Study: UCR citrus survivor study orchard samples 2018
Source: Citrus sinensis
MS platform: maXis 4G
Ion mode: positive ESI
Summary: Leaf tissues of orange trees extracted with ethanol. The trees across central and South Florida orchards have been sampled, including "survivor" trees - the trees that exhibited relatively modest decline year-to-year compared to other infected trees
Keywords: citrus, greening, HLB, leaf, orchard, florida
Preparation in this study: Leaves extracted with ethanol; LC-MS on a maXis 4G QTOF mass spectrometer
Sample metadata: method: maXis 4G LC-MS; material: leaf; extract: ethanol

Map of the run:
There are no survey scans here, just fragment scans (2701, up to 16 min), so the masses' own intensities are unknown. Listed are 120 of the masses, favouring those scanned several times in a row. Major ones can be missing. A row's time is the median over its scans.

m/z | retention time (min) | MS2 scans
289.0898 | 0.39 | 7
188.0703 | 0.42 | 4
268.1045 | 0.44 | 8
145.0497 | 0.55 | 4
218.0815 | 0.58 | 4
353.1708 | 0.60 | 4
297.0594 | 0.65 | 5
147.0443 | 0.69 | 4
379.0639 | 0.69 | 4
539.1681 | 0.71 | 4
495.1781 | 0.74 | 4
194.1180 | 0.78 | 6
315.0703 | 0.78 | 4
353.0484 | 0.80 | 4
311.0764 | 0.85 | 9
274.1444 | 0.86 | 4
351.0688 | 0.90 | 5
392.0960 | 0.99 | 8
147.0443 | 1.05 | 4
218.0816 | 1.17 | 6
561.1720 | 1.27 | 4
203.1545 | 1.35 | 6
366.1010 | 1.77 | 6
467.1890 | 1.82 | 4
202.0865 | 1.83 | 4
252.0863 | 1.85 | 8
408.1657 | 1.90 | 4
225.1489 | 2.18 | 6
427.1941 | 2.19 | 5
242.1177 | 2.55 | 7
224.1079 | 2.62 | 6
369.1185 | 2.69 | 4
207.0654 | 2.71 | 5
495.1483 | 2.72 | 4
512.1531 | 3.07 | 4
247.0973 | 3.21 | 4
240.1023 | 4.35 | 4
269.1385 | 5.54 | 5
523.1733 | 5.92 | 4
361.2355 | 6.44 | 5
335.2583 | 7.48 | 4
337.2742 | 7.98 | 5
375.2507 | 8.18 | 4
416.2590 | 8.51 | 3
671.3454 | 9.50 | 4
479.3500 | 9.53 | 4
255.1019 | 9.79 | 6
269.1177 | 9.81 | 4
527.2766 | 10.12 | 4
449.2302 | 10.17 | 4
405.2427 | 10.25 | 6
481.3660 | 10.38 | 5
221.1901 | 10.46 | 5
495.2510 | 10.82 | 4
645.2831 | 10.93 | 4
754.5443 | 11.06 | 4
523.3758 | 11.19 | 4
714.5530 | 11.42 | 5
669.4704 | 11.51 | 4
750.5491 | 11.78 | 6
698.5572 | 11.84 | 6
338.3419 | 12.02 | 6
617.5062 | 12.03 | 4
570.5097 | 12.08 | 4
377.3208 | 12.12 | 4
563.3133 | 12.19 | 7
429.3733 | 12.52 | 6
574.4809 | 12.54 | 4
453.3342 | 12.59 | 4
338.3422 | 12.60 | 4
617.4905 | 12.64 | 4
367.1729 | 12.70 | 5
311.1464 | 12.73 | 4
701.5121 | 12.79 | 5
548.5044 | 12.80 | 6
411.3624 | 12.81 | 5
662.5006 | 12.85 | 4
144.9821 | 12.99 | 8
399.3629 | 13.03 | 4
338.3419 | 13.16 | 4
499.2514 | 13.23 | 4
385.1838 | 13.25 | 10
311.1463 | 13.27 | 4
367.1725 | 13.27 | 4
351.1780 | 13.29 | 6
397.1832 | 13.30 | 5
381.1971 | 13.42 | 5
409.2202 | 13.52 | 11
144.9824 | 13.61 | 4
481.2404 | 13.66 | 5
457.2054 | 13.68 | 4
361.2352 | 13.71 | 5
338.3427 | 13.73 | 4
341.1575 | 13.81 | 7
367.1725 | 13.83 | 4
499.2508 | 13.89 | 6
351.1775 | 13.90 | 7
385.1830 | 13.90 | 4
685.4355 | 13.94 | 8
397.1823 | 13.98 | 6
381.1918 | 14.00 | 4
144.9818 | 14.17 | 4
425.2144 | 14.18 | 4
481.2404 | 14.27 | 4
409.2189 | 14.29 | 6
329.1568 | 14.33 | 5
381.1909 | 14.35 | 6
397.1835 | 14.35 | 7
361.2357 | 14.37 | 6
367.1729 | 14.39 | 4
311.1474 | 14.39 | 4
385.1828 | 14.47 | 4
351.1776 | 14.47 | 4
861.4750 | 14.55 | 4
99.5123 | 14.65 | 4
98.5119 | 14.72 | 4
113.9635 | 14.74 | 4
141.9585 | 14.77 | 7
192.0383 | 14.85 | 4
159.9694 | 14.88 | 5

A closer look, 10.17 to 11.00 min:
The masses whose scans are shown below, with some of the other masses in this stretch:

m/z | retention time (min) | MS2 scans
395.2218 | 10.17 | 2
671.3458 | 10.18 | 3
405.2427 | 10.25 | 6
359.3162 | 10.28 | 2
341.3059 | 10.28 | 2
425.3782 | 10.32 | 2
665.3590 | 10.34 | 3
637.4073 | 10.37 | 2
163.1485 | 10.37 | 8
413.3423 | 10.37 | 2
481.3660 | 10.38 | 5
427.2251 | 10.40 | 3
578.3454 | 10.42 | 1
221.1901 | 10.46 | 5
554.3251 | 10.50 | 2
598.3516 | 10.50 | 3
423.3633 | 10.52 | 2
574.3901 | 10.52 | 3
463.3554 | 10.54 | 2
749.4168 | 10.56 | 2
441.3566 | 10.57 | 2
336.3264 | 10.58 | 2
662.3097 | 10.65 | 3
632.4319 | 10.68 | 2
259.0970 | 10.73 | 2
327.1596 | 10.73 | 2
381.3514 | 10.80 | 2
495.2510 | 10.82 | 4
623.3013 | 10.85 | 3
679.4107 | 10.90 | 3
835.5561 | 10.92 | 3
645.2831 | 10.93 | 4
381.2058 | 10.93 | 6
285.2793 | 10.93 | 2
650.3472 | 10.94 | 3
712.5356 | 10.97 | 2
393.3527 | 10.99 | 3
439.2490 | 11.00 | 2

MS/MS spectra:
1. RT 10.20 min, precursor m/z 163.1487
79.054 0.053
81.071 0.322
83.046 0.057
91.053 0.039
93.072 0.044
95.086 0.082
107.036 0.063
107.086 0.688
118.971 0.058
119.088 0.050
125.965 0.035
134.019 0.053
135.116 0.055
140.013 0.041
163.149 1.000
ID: Composition C12H19+; not identified further. Confidence 1.00.
Peaks: 163.149 precursor; 107.086 C8H11+ loss of C4H8; 95.086 C7H11+ loss of C5H8; 91.053 C7H7+ loss of C5H12; 81.071 C6H9+ loss of C6H10; 79.054 C6H7+ loss of C6H12

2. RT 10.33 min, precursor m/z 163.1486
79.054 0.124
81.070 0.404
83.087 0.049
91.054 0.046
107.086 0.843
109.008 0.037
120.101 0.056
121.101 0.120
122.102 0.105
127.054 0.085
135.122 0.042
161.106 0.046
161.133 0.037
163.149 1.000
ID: Composition C12H19+; not identified further. Confidence 1.00.
Peaks: 163.149 precursor; 121.101 C9H13+ loss of C3H6; 107.086 C8H11+ loss of C4H8; 91.054 C7H7+ loss of C5H12; 81.070 C6H9+ loss of C6H10; 79.054 C6H7+ loss of C6H12

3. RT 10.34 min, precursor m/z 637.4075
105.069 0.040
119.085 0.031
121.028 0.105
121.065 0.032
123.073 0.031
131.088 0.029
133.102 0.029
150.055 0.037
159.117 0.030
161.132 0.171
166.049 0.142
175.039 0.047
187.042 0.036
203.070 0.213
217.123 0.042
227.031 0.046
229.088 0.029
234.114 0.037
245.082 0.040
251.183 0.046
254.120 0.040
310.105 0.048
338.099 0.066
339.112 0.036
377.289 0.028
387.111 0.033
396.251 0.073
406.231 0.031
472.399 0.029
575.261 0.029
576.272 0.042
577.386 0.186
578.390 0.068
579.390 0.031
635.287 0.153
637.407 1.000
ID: Ion C37H58NaO7+, likely [M+Na]+ of C37H58O7; structure open. Confidence 0.90.
Peaks: 637.407 precursor; 577.386 C35H54NaO5+ loss of C2H4O2; 406.231 C21H35NaO6+•; 396.251 C22H36O6+•; 377.289 C20H41O6+; 310.105 C15H18O7+•; 245.082 C14H13O4+; 227.031 C11H8NaO4+; 217.123 C14H17O2+; 203.070 C12H11O3+; 175.039 C10H7O3+; 161.132 C12H17+; 159.117 C12H15+; 121.065 C8H9O+; 121.028 C7H5O2+; 119.085 C9H11+; 105.069 C8H9+

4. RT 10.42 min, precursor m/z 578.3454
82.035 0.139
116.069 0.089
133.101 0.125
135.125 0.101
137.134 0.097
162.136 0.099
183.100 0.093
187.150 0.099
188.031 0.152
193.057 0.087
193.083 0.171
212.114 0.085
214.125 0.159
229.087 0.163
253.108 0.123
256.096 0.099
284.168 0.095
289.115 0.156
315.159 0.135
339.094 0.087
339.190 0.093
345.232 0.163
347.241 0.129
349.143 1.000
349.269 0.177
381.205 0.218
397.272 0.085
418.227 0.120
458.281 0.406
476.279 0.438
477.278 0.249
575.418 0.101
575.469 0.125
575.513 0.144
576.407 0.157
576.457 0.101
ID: Fragments with one fitting formula: 133.101 C10H13+. No confident formula. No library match.

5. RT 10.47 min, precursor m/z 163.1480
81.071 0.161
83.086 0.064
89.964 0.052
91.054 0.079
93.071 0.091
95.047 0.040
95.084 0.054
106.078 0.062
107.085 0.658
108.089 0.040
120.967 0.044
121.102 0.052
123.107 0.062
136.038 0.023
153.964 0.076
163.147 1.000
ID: Composition C12H19+; not identified further. Confidence 1.00.
Peaks: 163.147 precursor; 121.102 C9H13+ loss of C3H6; 107.085 C8H11+ loss of C4H8; 93.071 C7H9+ loss of C5H10; 91.054 C7H7+ loss of C5H12; 83.086 C6H11+ loss of C6H8; 81.071 C6H9+ loss of C6H10

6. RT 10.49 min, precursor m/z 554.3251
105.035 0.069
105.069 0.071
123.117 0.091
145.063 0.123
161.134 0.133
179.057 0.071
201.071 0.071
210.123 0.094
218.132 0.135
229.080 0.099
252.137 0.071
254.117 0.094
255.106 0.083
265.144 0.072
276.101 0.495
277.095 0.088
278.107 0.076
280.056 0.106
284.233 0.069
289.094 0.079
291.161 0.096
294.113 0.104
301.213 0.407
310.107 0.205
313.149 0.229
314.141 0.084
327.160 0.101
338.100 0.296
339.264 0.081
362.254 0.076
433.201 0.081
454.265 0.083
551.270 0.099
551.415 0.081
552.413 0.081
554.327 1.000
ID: Fragments with one fitting formula: 123.117 C9H15+, 105.069 C8H9+. No confident formula. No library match.

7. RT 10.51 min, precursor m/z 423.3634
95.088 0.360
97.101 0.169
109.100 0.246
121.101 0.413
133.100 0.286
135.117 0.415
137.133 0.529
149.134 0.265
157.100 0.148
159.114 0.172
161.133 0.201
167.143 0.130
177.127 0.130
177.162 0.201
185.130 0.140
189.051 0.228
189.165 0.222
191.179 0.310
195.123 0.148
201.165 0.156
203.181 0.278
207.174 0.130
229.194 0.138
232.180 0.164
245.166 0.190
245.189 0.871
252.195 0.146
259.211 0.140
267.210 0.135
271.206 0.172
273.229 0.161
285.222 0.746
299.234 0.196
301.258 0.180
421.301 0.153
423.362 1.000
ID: Composition C30H47O+; not identified further. Confidence 0.91.
Peaks: 423.362 precursor; 285.222 C20H29O+ loss of C10H18; 271.206 C19H27O+ loss of C11H20; 267.210 C20H27+ loss of C10H20O; 245.189 C17H25O+ loss of C13H22; 207.174 C14H23O+; 191.179 C14H23+; 177.127 C12H17O+; 167.143 C11H19O+; 161.133 C12H17+; 157.100 C12H13+; 137.133 C10H17+; 135.117 C10H15+; 133.100 C10H13+; 121.101 C9H13+; 109.100 C8H13+; 97.101 C7H13+

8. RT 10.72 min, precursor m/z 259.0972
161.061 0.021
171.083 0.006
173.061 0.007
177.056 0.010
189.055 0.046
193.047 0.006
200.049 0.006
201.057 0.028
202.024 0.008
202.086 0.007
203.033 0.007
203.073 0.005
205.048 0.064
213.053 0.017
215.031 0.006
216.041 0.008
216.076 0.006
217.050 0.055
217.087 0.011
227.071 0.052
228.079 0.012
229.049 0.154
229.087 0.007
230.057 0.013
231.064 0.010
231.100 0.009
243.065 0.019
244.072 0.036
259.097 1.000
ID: Ion C15H15O4+, likely [M+H]+ of C15H14O4; structure open. Confidence 0.91. Class: Coumarins and derivatives.
Peaks: 259.097 precursor; 244.072 C14H12O4+•; 243.065 C14H11O4+ loss of CH4; 231.064 C13H11O4+ loss of C2H4; 229.087 C14H13O3+ loss of CH2O; 229.049 C13H9O4+ loss of C2H6; 227.071 C14H11O3+ loss of CH4O; 217.087 C13H13O3+ loss of C2H2O; 217.050 C12H9O4+ loss of C3H6; 203.033 C11H7O4+ loss of C4H8; 189.055 C11H9O3+ loss of C4H6O
Ranked candidates for C15H14O4 [M+H]+: Xanthoxyletin, COc1c2c(cc3oc(=O)ccc13)OC(C)(C)C=C2 0.24; 5-Methoxyseselin, COc1cc2c(c3oc(=O)ccc13)C=CC(C)(C)O2 0.07; not listed 0.69

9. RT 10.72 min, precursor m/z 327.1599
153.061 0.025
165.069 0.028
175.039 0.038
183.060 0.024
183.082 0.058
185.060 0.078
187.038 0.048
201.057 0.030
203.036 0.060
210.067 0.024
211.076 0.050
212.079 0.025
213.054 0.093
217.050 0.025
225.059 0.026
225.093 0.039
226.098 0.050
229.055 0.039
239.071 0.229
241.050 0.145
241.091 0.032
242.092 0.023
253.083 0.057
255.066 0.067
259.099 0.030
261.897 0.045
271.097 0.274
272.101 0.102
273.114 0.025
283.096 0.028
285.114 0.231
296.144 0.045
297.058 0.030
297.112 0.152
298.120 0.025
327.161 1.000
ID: Ion C20H23O4+, likely [M+H]+ of C20H22O4; structure open. Confidence 0.95.
Peaks: 327.161 precursor; 297.112 C18H17O4+ loss of C2H6; 285.114 C17H17O4+ loss of C3H6; 283.096 C17H15O4+ loss of C3H8; 271.097 C16H15O4+ loss of C4H8; 255.066 C15H11O4+ loss of C5H12; 241.050 C14H9O4+ loss of C6H14; 239.071 C15H11O3+ loss of C5H12O; 226.098 C15H14O2+•; 217.050 C12H9O4+ loss of C8H14; 213.054 C13H9O3+ loss of C7H14O; 211.076 C14H11O2+ loss of C6H12O2; 187.038 C11H7O3+ loss of C9H16O; 185.060 C12H9O2+ loss of C8H14O2; 175.039 C10H7O3+ loss of C10H16O; 165.069 C13H9+ loss of C7H14O4
Ranked candidates for C20H22O4 [M+H]+: Dentatin, C=CC(C)(C)c1c2c(c(OC)c3ccc(=O)oc13)C=CC(C)(C)O2 0.29; C=CC(C)(C)c1c(OC)c2c(c3ccc(=O)oc13)OC(C)(C)C=C2 0.17; not listed 0.54

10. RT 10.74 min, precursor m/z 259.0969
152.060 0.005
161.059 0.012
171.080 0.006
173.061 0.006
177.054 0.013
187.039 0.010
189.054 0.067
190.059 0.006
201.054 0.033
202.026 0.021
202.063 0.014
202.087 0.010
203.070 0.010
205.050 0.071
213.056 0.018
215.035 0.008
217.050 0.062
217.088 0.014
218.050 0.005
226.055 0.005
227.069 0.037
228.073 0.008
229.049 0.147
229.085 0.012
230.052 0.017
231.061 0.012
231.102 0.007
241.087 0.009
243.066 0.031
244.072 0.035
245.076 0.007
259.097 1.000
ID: Composition C15H15O4+; not identified further. Confidence 1.00. Class: Coumarins and derivatives.
Peaks: 259.097 precursor; 244.072 C14H12O4+•; 243.066 C14H11O4+ loss of CH4; 241.087 C15H13O3+ loss of H2O; 231.102 C14H15O3+ loss of CO; 229.085 C14H13O3+ loss of CH2O; 229.049 C13H9O4+ loss of C2H6; 227.069 C14H11O3+ loss of CH4O; 217.050 C12H9O4+ loss of C3H6; 215.035 C12H7O4+ loss of C3H8; 205.050 C11H9O4+ loss of C4H6; 203.070 C12H11O3+ loss of C3H4O; 202.026 C11H6O4+•; 201.054 C12H9O3+ loss of C3H6O; 189.054 C11H9O3+ loss of C4H6O; 187.039 C11H7O3+ loss of C4H8O; 177.054 C10H9O3+ loss of C5H6O; 161.059 C10H9O2+ loss of C5H6O2

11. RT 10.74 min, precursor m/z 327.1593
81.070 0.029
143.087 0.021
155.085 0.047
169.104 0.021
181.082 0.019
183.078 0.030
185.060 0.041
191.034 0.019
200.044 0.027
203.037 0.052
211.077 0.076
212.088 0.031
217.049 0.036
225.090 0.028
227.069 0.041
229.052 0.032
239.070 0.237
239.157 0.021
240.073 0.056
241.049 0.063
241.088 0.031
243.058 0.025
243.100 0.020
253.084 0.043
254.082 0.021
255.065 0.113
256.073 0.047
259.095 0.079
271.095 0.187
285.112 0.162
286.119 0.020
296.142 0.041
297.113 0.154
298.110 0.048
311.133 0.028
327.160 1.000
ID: Ion C20H23O4+, likely [M+H]+ of C20H22O4; structure open. Confidence 0.96.
Peaks: 327.160 precursor; 297.113 C18H17O4+ loss of C2H6; 296.142 C19H20O3+•; 285.112 C17H17O4+ loss of C3H6; 271.095 C16H15O4+ loss of C4H8; 256.073 C15H12O4+•; 255.065 C15H11O4+ loss of C5H12; 241.049 C14H9O4+ loss of C6H14; 239.070 C15H11O3+ loss of C5H12O; 225.090 C15H13O2+ loss of C5H10O2; 217.049 C12H9O4+ loss of C8H14; 191.034 C10H7O4+ loss of C10H16; 185.060 C12H9O2+ loss of C8H14O2; 155.085 C12H11+ loss of C8H12O4; 81.070 C6H9+
Ranked candidates for C20H22O4 [M+H]+: Dentatin, C=CC(C)(C)c1c2c(c(OC)c3ccc(=O)oc13)C=CC(C)(C)O2 0.29; C=CC(C)(C)c1c(OC)c2c(c3ccc(=O)oc13)OC(C)(C)C=C2 0.17; not listed 0.54

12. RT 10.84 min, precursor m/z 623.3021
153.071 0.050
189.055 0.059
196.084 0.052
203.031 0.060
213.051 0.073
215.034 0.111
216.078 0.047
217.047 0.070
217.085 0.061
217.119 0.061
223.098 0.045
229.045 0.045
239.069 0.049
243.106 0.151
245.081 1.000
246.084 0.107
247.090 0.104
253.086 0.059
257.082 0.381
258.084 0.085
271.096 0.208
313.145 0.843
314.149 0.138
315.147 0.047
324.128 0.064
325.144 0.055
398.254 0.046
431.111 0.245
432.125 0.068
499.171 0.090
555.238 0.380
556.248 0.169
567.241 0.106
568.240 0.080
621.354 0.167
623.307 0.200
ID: Ion C39H43O7+, likely [M+H]+ of C39H42O7; structure open. Confidence 0.91.
Peaks: 623.307 precursor; 556.248 C34H36O7+•; 555.238 C34H35O7+ loss of C5H8; 431.111 C25H19O7+ loss of C14H24; 325.144 C20H21O4+; 313.145 C19H21O4+; 271.096 C16H15O4+; 257.082 C15H13O4+; 253.086 C16H13O3+; 245.081 C14H13O4+; 239.069 C15H11O3+; 217.085 C13H13O3+; 215.034 C12H7O4+; 189.055 C11H9O3+; 153.071 C12H9+

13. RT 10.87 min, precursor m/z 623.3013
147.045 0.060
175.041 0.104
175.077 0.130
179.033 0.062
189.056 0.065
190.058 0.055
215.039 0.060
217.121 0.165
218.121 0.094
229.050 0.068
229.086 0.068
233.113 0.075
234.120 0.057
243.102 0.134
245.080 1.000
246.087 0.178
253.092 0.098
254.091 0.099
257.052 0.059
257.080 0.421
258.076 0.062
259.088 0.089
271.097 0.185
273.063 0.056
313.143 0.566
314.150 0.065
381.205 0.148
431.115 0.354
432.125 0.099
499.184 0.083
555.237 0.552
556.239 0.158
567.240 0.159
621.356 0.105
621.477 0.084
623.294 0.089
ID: Ion C39H43O7+, likely [M+H]+ of C39H42O7; structure open. Confidence 0.91.
Peaks: 623.294 precursor; 567.240 C35H35O7+ loss of C4H8; 555.237 C34H35O7+ loss of C5H8; 381.205 C24H29O4+; 313.143 C19H21O4+; 271.097 C16H15O4+; 257.080 C15H13O4+; 245.080 C14H13O4+; 243.102 C15H15O3+; 229.086 C14H13O3+; 229.050 C13H9O4+; 179.033 C9H7O4+; 147.045 C9H7O2+

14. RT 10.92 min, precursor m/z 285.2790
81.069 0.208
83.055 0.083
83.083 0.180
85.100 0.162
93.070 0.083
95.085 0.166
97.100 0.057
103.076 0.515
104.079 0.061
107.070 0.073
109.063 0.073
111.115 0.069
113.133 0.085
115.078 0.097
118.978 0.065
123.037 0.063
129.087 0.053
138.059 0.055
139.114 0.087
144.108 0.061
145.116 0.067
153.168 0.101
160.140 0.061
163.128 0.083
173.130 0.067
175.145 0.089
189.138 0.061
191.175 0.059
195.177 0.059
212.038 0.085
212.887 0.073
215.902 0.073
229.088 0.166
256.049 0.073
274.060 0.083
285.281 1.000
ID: Fragments with one fitting formula: 103.076 C5H11O2+, 97.100 C7H13+, 81.069 C6H9+. No confident formula. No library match.

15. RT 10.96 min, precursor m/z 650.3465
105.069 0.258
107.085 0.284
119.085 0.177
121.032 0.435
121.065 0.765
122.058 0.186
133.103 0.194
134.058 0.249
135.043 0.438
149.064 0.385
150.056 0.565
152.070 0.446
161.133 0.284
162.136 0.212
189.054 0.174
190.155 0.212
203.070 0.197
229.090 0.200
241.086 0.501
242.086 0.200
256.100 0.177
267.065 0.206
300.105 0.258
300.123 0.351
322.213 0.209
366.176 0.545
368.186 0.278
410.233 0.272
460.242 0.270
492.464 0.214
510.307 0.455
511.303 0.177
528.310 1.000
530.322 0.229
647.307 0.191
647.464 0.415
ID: Fragments with one fitting formula: 161.133 C12H17+, 119.085 C9H11+, 107.085 C8H11+, 105.069 C8H9+. No confident formula. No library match.

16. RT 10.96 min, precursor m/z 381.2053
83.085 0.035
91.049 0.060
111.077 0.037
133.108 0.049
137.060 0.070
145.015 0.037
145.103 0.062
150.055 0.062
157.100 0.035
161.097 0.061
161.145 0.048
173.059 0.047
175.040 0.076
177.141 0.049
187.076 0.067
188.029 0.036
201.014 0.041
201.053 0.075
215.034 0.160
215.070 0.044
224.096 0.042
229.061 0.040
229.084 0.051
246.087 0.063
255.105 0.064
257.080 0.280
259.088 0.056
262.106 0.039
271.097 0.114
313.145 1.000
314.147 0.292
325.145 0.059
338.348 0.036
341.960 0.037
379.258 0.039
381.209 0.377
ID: Ion C24H29O4+, likely [M+H]+ of C24H28O4; structure open. Confidence 0.80. Class: Coumarins and derivatives. This scan alone may not settle the call.
Peaks: 381.209 precursor; 325.145 C20H21O4+ loss of C4H8; 313.145 C19H21O4+ loss of C5H8; 271.097 C16H15O4+ loss of C8H14; 257.080 C15H13O4+ loss of C9H16; 215.070 C13H11O3+ loss of C11H18O; 215.034 C12H7O4+ loss of C12H22; 187.076 C12H11O2+ loss of C12H18O2; 175.040 C10H7O3+; 173.059 C11H9O2+; 137.060 C8H9O2+
Ranked candidates for C24H28O4 [M+H]+: Ponfolin, C=CC(C)(C)Oc1c2c(c(C(C)(C)C=C)c3oc(=O)ccc13)OC(C)(C)C=C2 0.34; Clausarin, C=CC(C)(C)c1cc2c(O)c3c(c(C(C)(C)C=C)c2oc1=O)OC(C)(C)C=C3 0.04; not listed 0.62

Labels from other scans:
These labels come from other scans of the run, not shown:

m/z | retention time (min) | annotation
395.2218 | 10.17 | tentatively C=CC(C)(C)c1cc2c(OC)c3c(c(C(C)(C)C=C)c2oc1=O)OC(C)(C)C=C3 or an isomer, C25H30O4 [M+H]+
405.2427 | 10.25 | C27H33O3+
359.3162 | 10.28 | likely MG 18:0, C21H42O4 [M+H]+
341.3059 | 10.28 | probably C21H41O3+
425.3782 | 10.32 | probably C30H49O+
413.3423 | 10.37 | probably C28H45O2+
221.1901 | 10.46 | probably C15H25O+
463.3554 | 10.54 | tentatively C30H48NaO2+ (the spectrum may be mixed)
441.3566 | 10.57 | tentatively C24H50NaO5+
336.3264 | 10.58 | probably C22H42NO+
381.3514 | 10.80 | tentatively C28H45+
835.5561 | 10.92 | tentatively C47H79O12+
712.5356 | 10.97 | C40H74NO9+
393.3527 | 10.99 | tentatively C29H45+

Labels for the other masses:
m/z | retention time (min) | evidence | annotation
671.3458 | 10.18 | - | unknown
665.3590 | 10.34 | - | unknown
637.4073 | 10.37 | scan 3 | probably C37H58O7 [M+Na]+
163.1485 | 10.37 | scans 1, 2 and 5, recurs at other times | C12H19+ (perhaps background, or a peak's tail)
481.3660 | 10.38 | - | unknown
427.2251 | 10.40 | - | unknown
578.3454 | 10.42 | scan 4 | unknown
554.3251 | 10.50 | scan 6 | unknown
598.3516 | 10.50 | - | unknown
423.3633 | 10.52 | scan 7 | C30H47O+
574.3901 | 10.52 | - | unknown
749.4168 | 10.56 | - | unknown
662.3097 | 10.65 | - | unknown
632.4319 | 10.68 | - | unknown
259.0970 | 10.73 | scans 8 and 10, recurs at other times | probably C15H14O4 [M+H]+ (perhaps background, or a peak's tail)
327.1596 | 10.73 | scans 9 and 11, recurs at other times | probably C20H22O4 [M+H]+ (perhaps background, or a peak's tail)
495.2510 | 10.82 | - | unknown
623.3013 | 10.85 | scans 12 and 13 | probably C39H42O7 [M+H]+
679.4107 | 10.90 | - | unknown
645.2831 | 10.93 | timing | probably [M+Na]+ of the molecule that gives 623.3013 (C39H42O7)
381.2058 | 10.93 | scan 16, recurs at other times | probably C24H28O4 [M+H]+ (perhaps background, or a peak's tail)
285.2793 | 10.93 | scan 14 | unknown
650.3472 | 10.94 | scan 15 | unknown
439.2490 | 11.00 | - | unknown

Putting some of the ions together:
- At 10.85 min, 2 masses probably come from one molecule, C39H42O7: 623.3013 [M+H]+ and 645.2831 [M+Na]+.